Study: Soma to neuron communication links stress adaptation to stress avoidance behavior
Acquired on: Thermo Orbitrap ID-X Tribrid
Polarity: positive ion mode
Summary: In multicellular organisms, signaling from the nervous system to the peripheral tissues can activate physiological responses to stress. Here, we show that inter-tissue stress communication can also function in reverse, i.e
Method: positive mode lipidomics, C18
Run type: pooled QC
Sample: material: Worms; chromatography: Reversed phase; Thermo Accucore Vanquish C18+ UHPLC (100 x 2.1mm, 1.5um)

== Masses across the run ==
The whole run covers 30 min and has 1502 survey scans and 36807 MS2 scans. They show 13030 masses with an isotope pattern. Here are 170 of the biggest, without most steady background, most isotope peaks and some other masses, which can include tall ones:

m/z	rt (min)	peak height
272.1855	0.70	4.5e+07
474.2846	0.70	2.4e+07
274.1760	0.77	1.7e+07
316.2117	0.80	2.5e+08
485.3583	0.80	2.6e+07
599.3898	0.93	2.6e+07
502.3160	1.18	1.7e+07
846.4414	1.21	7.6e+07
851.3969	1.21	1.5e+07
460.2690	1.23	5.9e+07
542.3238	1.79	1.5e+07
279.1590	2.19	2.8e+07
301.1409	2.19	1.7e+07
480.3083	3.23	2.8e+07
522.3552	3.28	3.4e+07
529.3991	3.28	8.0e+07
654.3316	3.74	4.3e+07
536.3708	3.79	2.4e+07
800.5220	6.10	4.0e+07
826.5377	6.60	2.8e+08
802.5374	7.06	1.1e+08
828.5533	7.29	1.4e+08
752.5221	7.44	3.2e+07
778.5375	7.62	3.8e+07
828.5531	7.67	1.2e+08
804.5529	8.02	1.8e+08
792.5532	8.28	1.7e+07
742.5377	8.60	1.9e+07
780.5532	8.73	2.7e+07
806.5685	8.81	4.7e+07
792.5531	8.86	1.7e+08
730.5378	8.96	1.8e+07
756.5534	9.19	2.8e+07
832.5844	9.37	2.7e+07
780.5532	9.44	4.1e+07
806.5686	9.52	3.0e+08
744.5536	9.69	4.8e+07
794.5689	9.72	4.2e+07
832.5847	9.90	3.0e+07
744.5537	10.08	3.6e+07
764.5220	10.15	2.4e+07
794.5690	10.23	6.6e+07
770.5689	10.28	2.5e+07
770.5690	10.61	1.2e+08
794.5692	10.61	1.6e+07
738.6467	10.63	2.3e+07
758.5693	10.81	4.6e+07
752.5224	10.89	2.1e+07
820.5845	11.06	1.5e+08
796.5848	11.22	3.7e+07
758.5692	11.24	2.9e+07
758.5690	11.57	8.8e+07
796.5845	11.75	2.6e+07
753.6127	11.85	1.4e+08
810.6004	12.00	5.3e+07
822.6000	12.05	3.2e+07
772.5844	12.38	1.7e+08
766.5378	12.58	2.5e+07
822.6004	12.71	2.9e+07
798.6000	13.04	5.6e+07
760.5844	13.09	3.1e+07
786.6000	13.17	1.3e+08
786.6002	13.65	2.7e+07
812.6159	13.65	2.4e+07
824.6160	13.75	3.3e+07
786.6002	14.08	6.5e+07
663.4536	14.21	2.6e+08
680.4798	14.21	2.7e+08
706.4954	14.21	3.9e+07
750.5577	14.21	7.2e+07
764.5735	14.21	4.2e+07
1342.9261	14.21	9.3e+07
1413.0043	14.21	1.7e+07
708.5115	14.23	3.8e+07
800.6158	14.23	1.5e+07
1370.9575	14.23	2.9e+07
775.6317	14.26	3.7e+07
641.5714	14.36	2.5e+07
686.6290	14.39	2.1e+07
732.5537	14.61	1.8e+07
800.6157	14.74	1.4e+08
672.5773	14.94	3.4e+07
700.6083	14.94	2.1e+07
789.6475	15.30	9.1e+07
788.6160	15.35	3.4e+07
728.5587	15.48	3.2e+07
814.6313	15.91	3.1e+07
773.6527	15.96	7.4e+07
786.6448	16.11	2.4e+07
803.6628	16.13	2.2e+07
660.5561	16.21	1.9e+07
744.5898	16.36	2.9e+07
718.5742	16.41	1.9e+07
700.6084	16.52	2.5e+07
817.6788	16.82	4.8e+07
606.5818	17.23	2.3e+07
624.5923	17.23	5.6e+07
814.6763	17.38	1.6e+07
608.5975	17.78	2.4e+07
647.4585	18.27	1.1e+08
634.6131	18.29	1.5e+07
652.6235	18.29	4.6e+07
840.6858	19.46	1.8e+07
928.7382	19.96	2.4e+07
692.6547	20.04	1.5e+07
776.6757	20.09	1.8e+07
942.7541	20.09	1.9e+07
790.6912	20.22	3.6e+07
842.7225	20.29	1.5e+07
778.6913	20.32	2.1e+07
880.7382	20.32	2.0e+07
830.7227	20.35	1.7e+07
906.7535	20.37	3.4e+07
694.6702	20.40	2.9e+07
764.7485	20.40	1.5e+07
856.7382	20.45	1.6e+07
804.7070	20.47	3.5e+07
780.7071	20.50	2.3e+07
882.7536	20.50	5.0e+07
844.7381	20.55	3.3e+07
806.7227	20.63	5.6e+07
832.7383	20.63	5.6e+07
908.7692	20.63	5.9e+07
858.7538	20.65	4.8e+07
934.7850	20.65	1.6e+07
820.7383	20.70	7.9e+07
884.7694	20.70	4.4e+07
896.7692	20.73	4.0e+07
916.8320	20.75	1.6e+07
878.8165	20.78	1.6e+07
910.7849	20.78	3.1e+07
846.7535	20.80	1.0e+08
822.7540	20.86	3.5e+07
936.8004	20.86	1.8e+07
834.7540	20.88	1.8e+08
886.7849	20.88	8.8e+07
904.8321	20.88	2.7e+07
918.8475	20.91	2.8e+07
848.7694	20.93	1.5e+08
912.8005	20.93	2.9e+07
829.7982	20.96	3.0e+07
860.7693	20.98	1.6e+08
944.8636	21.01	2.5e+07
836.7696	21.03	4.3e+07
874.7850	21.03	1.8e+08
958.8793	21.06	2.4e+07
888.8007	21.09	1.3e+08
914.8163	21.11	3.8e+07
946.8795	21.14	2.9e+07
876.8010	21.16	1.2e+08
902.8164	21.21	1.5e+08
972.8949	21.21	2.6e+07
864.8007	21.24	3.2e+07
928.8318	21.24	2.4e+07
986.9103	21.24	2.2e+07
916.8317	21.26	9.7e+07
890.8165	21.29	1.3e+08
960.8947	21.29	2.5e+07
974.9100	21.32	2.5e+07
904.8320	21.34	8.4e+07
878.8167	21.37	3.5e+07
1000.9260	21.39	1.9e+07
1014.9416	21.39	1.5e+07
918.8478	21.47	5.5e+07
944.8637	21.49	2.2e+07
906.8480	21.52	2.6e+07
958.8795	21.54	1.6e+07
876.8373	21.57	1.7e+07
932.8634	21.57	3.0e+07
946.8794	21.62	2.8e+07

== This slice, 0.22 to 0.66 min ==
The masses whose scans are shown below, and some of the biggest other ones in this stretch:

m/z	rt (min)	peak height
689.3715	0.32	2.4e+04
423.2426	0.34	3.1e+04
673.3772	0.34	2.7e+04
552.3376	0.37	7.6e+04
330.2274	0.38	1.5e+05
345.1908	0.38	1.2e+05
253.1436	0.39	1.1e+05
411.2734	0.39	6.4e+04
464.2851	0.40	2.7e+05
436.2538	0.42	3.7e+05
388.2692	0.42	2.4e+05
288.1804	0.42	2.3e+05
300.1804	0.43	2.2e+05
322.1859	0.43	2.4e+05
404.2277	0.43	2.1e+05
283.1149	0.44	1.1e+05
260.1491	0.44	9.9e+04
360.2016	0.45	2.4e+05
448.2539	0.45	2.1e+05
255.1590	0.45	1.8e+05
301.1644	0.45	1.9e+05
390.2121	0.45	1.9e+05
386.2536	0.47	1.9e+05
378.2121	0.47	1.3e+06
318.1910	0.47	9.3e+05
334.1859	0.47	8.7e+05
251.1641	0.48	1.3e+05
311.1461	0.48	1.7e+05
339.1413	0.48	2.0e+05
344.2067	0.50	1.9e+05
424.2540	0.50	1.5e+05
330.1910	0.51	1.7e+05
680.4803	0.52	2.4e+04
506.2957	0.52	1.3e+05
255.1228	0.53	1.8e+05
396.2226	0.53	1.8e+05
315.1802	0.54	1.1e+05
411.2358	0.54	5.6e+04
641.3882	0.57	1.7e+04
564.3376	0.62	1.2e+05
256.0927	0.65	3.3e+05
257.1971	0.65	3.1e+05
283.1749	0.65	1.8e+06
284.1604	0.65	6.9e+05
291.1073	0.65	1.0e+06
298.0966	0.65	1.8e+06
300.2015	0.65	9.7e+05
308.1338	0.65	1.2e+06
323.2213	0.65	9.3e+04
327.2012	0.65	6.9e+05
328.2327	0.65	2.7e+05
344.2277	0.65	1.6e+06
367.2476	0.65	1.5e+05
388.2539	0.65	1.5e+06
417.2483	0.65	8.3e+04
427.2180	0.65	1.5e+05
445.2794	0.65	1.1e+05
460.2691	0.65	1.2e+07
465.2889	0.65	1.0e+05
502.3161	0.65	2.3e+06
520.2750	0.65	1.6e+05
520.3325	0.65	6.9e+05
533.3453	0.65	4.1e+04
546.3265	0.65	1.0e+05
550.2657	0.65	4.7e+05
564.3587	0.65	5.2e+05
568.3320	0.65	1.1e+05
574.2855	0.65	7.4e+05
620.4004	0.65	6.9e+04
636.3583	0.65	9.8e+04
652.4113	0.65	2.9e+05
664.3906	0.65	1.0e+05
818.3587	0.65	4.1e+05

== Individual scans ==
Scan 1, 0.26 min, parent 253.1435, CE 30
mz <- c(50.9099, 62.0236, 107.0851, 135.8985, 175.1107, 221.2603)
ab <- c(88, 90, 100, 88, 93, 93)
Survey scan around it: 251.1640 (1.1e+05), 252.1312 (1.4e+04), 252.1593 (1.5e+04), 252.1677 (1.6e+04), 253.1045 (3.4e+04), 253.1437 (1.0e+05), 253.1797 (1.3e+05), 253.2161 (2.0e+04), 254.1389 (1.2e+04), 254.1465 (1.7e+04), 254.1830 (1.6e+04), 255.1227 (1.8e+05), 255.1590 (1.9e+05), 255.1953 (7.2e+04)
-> Ion formula C14H21O4+; adduct and structure open. A better scan would help confirm this. Much of the strong signal is not assigned to this ion. The spectrum may be mixed.

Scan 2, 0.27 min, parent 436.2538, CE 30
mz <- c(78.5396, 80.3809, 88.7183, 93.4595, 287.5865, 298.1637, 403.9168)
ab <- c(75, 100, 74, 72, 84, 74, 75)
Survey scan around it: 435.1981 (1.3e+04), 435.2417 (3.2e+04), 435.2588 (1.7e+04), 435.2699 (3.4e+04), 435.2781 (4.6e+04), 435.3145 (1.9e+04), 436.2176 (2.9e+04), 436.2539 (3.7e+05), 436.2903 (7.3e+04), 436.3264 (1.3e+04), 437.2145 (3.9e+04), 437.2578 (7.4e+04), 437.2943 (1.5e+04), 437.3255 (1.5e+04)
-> Ion formula C20H38NO9+; adduct and structure open. A better scan would help confirm this. Much of the strong signal is not assigned to this ion.

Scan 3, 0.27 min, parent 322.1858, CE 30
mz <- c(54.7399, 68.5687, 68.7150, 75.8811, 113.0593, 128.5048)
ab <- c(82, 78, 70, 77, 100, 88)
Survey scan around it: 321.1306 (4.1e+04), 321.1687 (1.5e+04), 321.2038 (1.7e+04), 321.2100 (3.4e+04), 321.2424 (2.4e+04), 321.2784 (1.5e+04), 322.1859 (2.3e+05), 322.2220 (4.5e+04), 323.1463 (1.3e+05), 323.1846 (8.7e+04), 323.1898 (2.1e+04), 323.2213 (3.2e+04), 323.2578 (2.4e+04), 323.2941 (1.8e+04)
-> Ion formula C14H28NO7+; adduct and structure open. Another ion of the same compound would help confirm this. Much of the strong signal is not assigned to this ion.

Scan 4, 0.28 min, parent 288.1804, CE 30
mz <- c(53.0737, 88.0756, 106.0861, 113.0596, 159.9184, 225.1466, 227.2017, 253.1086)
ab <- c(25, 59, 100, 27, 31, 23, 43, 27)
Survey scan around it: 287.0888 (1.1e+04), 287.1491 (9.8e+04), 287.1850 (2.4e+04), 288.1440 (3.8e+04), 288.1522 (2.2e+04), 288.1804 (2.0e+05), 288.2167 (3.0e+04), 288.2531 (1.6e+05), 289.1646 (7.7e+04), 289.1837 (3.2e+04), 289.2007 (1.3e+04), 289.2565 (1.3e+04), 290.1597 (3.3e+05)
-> Ion formula C14H26NO5+; adduct and structure open. A better scan would help confirm this. Confidence 0.95. The spectrum may be mixed.
Peaks:
  113.0596 C6H9O2+ (loss of C8H17NO3)
  106.0861 C4H12NO2+ (loss of C10H14O3)
  88.0756 C4H10NO+

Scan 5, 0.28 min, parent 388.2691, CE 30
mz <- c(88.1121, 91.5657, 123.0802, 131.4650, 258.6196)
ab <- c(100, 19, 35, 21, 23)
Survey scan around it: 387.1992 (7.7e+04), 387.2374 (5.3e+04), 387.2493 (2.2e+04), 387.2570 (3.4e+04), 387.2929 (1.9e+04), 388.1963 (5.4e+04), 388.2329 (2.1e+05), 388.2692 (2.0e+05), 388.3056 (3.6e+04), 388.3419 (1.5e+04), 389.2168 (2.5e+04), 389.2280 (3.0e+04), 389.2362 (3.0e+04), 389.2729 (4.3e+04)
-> Tentative composition C20H38NO6+. A better scan would help confirm this. Confidence 0.88. The spectrum may be mixed.
Peaks:
  123.0802 C8H11O+
  88.1121 C5H14N+

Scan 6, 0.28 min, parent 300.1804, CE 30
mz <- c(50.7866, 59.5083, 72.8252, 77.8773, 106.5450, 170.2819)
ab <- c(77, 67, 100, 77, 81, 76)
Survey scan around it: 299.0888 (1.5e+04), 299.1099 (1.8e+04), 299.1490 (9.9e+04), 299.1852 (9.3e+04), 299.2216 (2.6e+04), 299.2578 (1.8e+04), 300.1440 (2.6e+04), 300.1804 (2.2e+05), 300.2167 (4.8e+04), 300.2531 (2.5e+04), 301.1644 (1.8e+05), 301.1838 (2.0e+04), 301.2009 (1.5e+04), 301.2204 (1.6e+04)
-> Tentative composition C15H26NO5+. A better scan would help confirm this. Much of the strong signal is not assigned to this ion.

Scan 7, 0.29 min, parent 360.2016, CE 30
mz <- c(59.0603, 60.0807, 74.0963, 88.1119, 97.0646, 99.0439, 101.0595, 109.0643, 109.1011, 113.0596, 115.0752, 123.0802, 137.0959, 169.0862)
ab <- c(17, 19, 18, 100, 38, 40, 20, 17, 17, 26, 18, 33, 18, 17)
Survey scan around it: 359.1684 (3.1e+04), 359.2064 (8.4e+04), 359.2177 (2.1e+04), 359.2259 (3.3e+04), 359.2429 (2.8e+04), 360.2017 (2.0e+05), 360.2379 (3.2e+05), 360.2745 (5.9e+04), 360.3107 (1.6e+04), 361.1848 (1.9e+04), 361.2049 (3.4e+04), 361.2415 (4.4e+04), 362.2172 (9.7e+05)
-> Tentative composition C17H30NO7+. A better scan would help confirm this. Confidence 0.83. The spectrum may be mixed.
Peaks:
  169.0862 C9H13O3+ (loss of C8H17NO4)
  137.0959 C9H13O+
  123.0802 C8H11O+
  115.0752 C6H11O2+
  113.0596 C6H9O2+
  109.1011 C8H13+
  109.0643 C7H9O+
  101.0595 C5H9O2+
  99.0439 C5H7O2+
  97.0646 C6H9O+
  88.1119 C5H14N+
  74.0963 C4H12N+
  60.0807 C3H10N+

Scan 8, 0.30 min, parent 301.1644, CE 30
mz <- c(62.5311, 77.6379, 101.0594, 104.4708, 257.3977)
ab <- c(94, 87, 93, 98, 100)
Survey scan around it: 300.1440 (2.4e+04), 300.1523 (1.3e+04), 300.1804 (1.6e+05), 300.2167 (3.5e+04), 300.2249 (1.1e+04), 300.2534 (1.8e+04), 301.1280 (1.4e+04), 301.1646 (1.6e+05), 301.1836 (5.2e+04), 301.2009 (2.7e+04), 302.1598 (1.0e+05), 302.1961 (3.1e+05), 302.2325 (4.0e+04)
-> Tentative composition C15H25O6+. A better scan would help confirm this. Much of the strong signal is not assigned to this ion.

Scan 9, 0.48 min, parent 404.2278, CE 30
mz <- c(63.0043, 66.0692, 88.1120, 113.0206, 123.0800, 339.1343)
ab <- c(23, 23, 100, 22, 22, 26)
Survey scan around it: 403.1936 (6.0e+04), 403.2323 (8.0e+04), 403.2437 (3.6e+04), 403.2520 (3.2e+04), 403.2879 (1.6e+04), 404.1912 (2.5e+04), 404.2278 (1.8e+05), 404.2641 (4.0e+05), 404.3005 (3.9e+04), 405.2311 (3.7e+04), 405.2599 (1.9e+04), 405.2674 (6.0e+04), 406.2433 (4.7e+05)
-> By mass alone: 123.0800 C8H11O+, 88.1120 C5H14N+. The spectrum may be mixed.

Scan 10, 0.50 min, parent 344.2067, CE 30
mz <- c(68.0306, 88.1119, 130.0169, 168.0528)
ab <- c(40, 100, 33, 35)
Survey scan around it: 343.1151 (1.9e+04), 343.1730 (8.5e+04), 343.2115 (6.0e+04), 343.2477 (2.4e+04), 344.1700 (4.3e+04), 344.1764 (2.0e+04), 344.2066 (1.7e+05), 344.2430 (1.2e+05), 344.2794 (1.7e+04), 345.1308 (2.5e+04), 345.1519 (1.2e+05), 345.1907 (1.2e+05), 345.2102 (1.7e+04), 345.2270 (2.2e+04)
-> Tentative composition C17H30NO6+. A better scan would help confirm this. Much of the strong signal is not assigned to this ion. The spectrum may be mixed.

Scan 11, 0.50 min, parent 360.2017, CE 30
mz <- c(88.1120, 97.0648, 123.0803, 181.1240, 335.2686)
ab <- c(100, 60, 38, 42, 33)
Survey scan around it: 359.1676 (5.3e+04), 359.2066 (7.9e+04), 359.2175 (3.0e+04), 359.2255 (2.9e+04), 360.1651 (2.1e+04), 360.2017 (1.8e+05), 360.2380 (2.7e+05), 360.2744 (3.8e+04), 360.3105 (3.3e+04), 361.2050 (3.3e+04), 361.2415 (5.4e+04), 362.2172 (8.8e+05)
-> Tentative composition C17H30NO7+. A better scan would help confirm this. Confidence 0.82. The spectrum may be mixed.
Peaks:
  123.0803 C8H11O+
  97.0648 C6H9O+
  88.1120 C5H14N+

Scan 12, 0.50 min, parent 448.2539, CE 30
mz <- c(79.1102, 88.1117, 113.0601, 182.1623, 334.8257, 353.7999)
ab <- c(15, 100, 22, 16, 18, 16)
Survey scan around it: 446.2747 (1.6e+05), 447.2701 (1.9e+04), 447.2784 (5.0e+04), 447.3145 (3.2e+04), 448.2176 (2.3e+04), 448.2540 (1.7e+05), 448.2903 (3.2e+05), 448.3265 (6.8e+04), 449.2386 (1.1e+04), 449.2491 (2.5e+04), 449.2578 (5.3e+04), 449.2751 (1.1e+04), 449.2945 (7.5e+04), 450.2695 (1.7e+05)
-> Tentative composition C21H38NO9+. Another ion of the same compound would help confirm this. Confidence 0.52. The spectrum may be mixed.
Peaks:
  113.0601 C6H9O2+
  88.1117 C5H14N+

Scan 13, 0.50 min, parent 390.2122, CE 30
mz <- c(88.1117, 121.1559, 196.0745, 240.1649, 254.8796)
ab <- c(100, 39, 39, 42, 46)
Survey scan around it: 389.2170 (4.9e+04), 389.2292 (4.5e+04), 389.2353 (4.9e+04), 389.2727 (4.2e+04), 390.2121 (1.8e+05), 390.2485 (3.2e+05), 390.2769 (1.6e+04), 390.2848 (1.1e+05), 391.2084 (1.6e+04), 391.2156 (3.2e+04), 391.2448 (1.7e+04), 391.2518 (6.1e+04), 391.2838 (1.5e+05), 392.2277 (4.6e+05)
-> Tentative composition C18H32NO8+. A better scan would help confirm this. Confidence 0.76. The spectrum may be mixed.
Peaks:
  196.0745 C13H10NO+
  88.1117 C5H14N+

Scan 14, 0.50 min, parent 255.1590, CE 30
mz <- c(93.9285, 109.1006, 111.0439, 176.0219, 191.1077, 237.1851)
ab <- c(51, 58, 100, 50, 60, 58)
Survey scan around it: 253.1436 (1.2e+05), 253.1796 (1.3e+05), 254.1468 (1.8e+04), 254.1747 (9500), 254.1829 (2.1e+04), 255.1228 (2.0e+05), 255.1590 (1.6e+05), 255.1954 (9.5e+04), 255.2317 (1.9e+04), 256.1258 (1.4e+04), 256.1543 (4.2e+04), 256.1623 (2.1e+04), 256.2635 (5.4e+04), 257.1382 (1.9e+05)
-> Tentative composition C14H23O4+. A better scan would help confirm this. The spectrum may be mixed.

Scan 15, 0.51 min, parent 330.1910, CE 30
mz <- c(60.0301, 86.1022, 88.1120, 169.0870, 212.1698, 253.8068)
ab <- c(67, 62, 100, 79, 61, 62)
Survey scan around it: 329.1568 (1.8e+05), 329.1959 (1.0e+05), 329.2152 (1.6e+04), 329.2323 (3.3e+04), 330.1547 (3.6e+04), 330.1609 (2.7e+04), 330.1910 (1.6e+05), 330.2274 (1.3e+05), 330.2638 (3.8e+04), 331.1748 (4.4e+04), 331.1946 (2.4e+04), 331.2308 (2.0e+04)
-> Tentative composition C16H28NO6+. A better scan would help confirm this. Much of the strong signal is not assigned to this ion. The spectrum may be mixed.

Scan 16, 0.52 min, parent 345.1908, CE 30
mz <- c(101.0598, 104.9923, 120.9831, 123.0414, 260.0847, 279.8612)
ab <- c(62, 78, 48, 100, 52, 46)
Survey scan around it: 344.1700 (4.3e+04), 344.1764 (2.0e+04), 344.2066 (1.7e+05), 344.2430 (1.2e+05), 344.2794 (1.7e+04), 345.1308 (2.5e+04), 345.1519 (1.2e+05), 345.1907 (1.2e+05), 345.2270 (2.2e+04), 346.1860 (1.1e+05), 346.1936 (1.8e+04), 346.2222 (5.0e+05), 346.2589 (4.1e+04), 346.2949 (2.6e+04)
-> Tentative composition C17H29O7+. Another ion of the same compound would help confirm this. Much of the strong signal is not assigned to this ion. The spectrum may be mixed.

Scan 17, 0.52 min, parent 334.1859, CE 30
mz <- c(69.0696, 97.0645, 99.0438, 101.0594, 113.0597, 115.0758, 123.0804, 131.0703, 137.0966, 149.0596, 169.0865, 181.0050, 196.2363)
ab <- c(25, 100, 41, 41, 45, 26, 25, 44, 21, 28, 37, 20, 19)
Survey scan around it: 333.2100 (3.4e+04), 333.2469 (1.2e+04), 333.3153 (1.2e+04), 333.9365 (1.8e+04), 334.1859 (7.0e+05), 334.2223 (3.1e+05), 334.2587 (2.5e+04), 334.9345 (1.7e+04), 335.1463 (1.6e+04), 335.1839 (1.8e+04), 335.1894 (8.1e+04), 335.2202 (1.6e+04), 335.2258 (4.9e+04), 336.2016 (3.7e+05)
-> Likely formula C15H24O7 ([M+NH4]+, ion C15H28NO7+). A better scan would help confirm this. Confidence 0.70.
Candidates for C15H24O7 [M+NH4]+, with the chance of each:
  CC1(C)OCC(C2OC(C)(C)OC2C2OC(C)(C)OC2=O)O1 0.12
  something else 0.88
Peaks:
  169.0865 C9H13O3+ (loss of C6H15NO4)
  149.0596 C9H9O2+
  137.0966 C9H13O+ (loss of C6H15NO6)
  131.0703 C6H11O3+
  123.0804 C8H11O+
  115.0758 C6H11O2+
  113.0597 C6H9O2+
  101.0594 C5H9O2+
  99.0438 C5H7O2+
  97.0645 C6H9O+
  69.0696 C5H9+

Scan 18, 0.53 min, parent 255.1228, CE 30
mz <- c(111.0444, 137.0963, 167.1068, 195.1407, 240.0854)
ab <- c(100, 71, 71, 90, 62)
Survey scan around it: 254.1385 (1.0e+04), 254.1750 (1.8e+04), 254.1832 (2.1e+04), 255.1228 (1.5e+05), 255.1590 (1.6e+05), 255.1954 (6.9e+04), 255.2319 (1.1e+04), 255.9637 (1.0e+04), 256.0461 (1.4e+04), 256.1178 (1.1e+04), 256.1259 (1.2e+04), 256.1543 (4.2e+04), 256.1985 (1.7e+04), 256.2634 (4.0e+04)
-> Tentative composition C13H19O5+. Another ion of the same compound would help confirm this. Confidence 0.89. The spectrum may be mixed.
Peaks:
  167.1068 C10H15O2+ (loss of C3H4O3)
  137.0963 C9H13O+ (loss of C4H6O4)
  111.0444 C6H7O2+ (loss of C7H12O3)

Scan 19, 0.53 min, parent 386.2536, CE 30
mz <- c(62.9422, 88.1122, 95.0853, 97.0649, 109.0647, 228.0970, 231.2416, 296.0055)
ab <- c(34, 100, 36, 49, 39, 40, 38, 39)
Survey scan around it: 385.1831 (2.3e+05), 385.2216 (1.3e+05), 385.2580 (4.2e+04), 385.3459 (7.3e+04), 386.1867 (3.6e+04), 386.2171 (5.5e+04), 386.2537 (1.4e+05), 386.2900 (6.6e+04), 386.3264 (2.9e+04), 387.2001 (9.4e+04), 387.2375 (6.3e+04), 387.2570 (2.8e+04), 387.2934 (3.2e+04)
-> Tentative composition C20H36NO6+. Confidence 0.59. The spectrum may be mixed.
Peaks:
  109.0647 C7H9O+
  97.0649 C6H9O+
  95.0853 C7H11+
  88.1122 C5H14N+

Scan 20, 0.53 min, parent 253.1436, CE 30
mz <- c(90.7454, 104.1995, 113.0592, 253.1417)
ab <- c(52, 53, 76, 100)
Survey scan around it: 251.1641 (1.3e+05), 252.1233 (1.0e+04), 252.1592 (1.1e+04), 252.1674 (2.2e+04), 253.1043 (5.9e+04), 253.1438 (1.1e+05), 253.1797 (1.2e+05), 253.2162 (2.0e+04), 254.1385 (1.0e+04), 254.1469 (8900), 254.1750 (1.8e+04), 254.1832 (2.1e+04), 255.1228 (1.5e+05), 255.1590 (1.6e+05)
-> Tentative composition C14H21O4+. A better scan would help confirm this. The spectrum may be mixed.

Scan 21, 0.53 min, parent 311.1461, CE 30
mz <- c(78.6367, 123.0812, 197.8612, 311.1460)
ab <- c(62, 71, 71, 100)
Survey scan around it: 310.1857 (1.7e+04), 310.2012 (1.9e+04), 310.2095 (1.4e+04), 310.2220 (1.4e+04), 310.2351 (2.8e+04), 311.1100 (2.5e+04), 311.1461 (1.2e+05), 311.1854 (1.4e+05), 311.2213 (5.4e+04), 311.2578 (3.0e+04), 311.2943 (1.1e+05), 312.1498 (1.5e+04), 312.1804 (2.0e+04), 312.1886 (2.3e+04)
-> Tentative composition C14H24NaO6+. Another ion of the same compound would help confirm this. The spectrum may be mixed.

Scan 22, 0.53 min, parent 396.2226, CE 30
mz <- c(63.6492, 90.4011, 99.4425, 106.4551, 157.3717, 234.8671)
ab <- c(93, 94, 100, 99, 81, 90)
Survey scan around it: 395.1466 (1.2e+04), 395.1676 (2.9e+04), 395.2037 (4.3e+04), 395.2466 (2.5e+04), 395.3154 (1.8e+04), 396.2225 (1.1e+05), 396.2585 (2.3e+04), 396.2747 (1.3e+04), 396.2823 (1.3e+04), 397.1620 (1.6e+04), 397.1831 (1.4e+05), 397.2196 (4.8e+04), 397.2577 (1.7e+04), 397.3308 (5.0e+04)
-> Tentative composition C17H34NO9+. Another ion of the same compound would help confirm this. Much of the strong signal is not assigned to this ion.

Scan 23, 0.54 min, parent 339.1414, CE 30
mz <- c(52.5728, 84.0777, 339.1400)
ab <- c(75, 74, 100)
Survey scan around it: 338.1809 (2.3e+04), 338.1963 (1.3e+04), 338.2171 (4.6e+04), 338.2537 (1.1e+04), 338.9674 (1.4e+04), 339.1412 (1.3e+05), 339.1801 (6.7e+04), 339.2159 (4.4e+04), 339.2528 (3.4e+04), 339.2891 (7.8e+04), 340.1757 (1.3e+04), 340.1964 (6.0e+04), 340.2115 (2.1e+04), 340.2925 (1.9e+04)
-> Ion formula C15H24NaO7+; adduct and structure open. Another ion of the same compound would help confirm this. The spectrum may be mixed.

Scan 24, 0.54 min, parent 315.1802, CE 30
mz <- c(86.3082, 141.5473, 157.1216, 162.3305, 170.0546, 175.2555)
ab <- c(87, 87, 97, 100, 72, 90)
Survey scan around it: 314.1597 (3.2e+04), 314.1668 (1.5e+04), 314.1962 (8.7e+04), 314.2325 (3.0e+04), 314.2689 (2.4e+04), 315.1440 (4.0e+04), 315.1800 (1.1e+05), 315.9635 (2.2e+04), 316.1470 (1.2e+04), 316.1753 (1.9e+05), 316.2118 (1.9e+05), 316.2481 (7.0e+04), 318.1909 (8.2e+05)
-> Tentative composition C16H27O6+. Another ion of the same compound would help confirm this. Much of the strong signal is not assigned to this ion.

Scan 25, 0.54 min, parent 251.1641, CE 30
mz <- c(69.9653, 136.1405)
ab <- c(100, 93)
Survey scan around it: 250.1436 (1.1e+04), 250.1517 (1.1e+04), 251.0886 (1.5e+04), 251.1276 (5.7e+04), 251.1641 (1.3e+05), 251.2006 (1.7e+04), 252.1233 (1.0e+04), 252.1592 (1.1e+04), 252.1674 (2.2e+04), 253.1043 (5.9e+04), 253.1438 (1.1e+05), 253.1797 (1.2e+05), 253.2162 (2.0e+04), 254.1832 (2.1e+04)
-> Tentative composition C15H23O3+. A better scan would help confirm this.

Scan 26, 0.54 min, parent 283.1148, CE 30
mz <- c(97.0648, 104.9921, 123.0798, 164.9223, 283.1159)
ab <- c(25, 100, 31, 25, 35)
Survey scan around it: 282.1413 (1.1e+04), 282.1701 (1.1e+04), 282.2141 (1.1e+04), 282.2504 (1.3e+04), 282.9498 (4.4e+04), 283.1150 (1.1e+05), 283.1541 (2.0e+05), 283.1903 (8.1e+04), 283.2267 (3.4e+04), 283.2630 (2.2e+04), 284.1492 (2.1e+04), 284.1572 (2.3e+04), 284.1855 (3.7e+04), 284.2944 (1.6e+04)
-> Tentative composition C12H20NaO6+. Another ion of the same compound would help confirm this. The spectrum may be mixed.

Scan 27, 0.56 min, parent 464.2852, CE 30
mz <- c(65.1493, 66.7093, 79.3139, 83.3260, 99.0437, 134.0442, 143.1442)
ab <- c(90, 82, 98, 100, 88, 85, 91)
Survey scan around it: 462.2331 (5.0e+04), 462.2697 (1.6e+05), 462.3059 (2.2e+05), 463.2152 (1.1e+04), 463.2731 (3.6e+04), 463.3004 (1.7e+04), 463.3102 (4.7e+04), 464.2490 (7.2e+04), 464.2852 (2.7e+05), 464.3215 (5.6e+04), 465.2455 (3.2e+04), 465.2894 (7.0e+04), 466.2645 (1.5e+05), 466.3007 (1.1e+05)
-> Tentative composition C22H42NO9+. A better scan would help confirm this. Much of the strong signal is not assigned to this ion.

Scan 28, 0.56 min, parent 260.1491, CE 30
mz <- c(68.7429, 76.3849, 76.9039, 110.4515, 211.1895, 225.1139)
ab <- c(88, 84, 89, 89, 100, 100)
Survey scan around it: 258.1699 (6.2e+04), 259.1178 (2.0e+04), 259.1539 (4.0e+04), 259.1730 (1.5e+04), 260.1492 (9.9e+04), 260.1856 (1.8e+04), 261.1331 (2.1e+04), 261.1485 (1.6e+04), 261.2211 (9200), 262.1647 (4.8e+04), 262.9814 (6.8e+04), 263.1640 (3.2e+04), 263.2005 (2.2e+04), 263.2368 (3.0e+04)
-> Tentative composition C12H22NO5+. A better scan would help confirm this. Much of the strong signal is not assigned to this ion.

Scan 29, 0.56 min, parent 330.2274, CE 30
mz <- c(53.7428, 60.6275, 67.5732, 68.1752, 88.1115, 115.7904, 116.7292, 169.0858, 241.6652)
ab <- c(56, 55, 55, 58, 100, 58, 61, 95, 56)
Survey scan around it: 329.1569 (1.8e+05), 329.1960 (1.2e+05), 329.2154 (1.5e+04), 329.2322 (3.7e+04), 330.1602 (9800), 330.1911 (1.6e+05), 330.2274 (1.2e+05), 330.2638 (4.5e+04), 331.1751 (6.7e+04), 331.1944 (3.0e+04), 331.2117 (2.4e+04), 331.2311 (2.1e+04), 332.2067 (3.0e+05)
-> Ion formula C17H32NO5+; adduct and structure open. A better scan would help confirm this. Much of the strong signal is not assigned to this ion. The spectrum may be mixed.

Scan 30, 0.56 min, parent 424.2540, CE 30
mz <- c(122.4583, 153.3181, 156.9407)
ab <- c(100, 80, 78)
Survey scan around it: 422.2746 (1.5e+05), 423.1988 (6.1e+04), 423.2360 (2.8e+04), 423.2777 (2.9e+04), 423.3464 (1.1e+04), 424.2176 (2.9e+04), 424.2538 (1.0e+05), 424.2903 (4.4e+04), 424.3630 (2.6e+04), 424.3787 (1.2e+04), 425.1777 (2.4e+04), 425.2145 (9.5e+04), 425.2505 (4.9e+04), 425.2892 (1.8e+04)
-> Tentative composition C19H38NO9+. Another ion of the same compound would help confirm this. Much of the strong signal is not assigned to this ion. The spectrum may be mixed.

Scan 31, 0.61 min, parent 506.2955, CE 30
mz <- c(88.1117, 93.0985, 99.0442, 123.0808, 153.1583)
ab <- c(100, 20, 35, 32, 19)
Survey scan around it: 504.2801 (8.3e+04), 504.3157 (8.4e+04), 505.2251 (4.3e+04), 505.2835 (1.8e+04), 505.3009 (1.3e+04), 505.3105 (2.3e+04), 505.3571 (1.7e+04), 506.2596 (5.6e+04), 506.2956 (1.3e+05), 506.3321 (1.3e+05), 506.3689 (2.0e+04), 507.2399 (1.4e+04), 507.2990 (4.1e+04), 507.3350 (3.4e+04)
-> By mass alone: 99.0442 C5H7O2+, 88.1117 C5H14N+. The spectrum may be mixed.

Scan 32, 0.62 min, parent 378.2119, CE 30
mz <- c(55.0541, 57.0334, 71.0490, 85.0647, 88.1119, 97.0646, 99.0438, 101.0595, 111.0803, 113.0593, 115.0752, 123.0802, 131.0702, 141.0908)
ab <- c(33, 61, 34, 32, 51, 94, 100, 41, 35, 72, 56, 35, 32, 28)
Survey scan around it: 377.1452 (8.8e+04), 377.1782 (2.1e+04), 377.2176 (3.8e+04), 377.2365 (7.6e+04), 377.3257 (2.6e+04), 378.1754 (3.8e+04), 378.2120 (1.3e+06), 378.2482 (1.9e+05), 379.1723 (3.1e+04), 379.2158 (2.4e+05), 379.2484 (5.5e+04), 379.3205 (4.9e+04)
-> Tentative composition C17H32NO8+. Confidence 0.57.
Peaks:
  141.0908 C8H13O2+
  131.0702 C6H11O3+
  123.0802 C8H11O+
  115.0752 C6H11O2+
  113.0593 C6H9O2+
  111.0803 C7H11O+
  101.0595 C5H9O2+
  99.0438 C5H7O2+
  97.0646 C6H9O+
  88.1119 C5H14N+
  85.0647 C5H9O+
  71.0490 C4H7O+
  57.0334 C3H5O+
  55.0541 C4H7+

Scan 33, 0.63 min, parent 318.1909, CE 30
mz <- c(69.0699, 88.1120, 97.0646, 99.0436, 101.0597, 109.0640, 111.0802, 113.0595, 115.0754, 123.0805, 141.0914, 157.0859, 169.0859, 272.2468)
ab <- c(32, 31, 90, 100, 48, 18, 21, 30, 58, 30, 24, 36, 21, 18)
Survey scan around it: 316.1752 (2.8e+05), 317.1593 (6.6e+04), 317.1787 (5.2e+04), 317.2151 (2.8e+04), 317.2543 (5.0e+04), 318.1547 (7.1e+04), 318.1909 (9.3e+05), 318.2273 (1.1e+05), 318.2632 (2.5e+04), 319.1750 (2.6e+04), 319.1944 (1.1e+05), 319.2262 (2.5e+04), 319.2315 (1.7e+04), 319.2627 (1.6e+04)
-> Tentative composition C15H28NO6+. Confidence 0.87.
Peaks:
  169.0859 C9H13O3+ (loss of C6H15NO3)
  157.0859 C8H13O3+ (loss of C7H15NO3)
  141.0914 C8H13O2+ (loss of C7H15NO4)
  123.0805 C8H11O+ (loss of C7H17NO5)
  115.0754 C6H11O2+
  113.0595 C6H9O2+
  111.0802 C7H11O+
  109.0640 C7H9O+
  101.0597 C5H9O2+
  99.0436 C5H7O2+
  97.0646 C6H9O+
  69.0699 C5H9+

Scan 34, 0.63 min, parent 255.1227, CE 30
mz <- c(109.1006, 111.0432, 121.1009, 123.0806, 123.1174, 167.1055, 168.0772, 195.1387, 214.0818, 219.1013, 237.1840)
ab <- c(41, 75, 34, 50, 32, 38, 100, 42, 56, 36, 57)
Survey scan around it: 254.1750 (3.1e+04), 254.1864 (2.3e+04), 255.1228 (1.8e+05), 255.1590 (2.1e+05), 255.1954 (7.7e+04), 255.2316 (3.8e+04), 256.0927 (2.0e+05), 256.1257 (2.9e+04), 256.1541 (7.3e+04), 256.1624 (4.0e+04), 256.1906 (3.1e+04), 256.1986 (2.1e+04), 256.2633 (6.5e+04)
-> Ion formula C13H19O5+; adduct and structure open. Another ion of the same compound would help confirm this. Confidence 0.95.
Peaks:
  219.1013 C13H15O3+ (loss of 2 H2O)
  168.0772 C9H12O3+•
  167.1055 C10H15O2+ (loss of C3H4O3)
  123.1174 C9H15+ (loss of C4H4O5)
  123.0806 C8H11O+ (loss of C5H8O4)
  121.1009 C9H13+ (loss of C4H6O5)
  111.0432 C6H7O2+ (loss of C7H12O3)
  109.1006 C8H13+ (loss of C5H6O5)

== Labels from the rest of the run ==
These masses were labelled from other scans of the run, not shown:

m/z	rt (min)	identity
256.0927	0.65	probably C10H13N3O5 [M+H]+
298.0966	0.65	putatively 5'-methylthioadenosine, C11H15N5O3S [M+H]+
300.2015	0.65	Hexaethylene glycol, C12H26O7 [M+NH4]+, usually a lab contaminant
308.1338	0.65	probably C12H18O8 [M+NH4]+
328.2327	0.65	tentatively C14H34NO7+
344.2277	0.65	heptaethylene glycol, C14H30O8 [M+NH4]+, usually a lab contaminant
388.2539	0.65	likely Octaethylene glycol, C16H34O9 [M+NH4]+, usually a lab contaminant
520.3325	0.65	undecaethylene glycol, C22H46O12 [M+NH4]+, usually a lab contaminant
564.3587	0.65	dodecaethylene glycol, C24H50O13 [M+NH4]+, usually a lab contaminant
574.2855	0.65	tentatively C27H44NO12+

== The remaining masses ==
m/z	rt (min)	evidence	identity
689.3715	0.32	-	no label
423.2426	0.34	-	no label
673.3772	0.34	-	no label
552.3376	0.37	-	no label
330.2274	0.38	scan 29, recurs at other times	probably C17H32NO5+ (the spectrum may be mixed) (perhaps background, or a peak's tail)
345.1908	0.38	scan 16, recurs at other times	tentatively C17H29O7+ (the spectrum may be mixed) (perhaps background, or a peak's tail)
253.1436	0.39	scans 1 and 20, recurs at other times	probably C14H21O4+ (the spectrum may be mixed) (perhaps background, or a peak's tail)
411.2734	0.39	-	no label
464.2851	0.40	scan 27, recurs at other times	tentatively C22H42NO9+ (the spectrum may be mixed) (perhaps background, or a peak's tail)
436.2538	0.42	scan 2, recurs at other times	probably C20H38NO9+ (the spectrum may be mixed) (perhaps background, or a peak's tail)
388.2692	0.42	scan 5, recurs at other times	tentatively C20H38NO6+ (the spectrum may be mixed) (perhaps background, or a peak's tail)
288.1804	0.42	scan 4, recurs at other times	probably C14H26NO5+ (the spectrum may be mixed) (perhaps background, or a peak's tail)
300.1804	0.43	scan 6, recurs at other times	tentatively C15H26NO5+ (the spectrum may be mixed) (perhaps background, or a peak's tail)
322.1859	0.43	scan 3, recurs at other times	probably C14H28NO7+ (the spectrum may be mixed) (perhaps background, or a peak's tail)
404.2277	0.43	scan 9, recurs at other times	no label (perhaps background, or a peak's tail)
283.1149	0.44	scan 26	tentatively C12H20NaO6+ (the spectrum may be mixed)
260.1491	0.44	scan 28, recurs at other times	tentatively C12H22NO5+ (the spectrum may be mixed) (perhaps background, or a peak's tail)
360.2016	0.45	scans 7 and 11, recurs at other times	tentatively C17H30NO7+ (the spectrum may be mixed) (perhaps background, or a peak's tail)
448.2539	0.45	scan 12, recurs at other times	tentatively C21H38NO9+ (the spectrum may be mixed) (perhaps background, or a peak's tail)
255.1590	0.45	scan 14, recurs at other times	tentatively C14H23O4+ (the spectrum may be mixed) (perhaps background, or a peak's tail)
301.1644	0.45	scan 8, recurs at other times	tentatively C15H25O6+ (the spectrum may be mixed) (perhaps background, or a peak's tail)
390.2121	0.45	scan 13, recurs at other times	tentatively C18H32NO8+ (the spectrum may be mixed) (perhaps background, or a peak's tail)
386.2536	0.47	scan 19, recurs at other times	tentatively C20H36NO6+ (the spectrum may be mixed) (perhaps background, or a peak's tail)
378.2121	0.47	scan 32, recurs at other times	tentatively C17H32NO8+ (perhaps background, or a peak's tail)
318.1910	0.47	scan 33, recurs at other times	tentatively C15H28NO6+ (perhaps background, or a peak's tail)
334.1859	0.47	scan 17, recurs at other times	probably C15H24O7 [M+NH4]+ (perhaps background, or a peak's tail)
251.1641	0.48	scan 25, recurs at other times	tentatively C15H23O3+ (perhaps background, or a peak's tail)
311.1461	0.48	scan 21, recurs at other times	tentatively C14H24NaO6+ (the spectrum may be mixed) (perhaps background, or a peak's tail)
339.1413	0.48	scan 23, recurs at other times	probably C15H24NaO7+ (the spectrum may be mixed) (perhaps background, or a peak's tail)
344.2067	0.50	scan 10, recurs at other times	tentatively C17H30NO6+ (the spectrum may be mixed) (perhaps background, or a peak's tail)
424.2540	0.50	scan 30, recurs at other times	tentatively C19H38NO9+ (the spectrum may be mixed) (perhaps background, or a peak's tail)
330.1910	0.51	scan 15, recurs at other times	tentatively C16H28NO6+ (the spectrum may be mixed) (perhaps background, or a peak's tail)
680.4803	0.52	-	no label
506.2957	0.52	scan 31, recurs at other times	no label (perhaps background, or a peak's tail)
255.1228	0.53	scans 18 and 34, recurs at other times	tentatively C13H19O5+ (the spectrum may be mixed) (perhaps background, or a peak's tail)
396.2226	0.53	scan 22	tentatively C17H34NO9+ (the spectrum may be mixed)
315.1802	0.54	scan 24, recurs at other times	tentatively C16H27O6+ (the spectrum may be mixed) (perhaps background, or a peak's tail)
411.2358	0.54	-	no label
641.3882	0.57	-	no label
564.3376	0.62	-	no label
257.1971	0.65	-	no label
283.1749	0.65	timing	probably [M+H]+ of the molecule that gives 300.2015 (Hexaethylene glycol), usually a lab contaminant
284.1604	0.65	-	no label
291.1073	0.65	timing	probably [M+H]+ of the molecule that gives 308.1338 (C12H18O8)
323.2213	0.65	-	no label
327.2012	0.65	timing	probably [M+H]+ of the molecule that gives 344.2277 (heptaethylene glycol), usually a lab contaminant
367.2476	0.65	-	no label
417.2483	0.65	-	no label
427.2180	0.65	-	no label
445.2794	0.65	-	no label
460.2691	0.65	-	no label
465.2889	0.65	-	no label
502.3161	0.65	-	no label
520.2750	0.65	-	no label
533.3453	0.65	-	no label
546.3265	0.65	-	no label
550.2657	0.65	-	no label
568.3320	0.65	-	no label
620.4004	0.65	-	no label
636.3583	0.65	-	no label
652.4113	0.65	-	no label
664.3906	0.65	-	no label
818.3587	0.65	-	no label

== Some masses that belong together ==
- At 0.65 min, 2 masses probably come from one molecule, heptaethylene glycol (C14H30O8), usually a lab contaminant: 344.2277 [M+NH4]+ and 327.2012 [M+H]+.
- At 0.65 min, 2 masses probably come from one molecule, Hexaethylene glycol (C12H26O7), usually a lab contaminant: 300.2015 [M+NH4]+ and 283.1749 [M+H]+.
- At 0.65 min, 2 masses probably come from one molecule, C12H18O8: 308.1338 [M+NH4]+ and 291.1073 [M+H]+.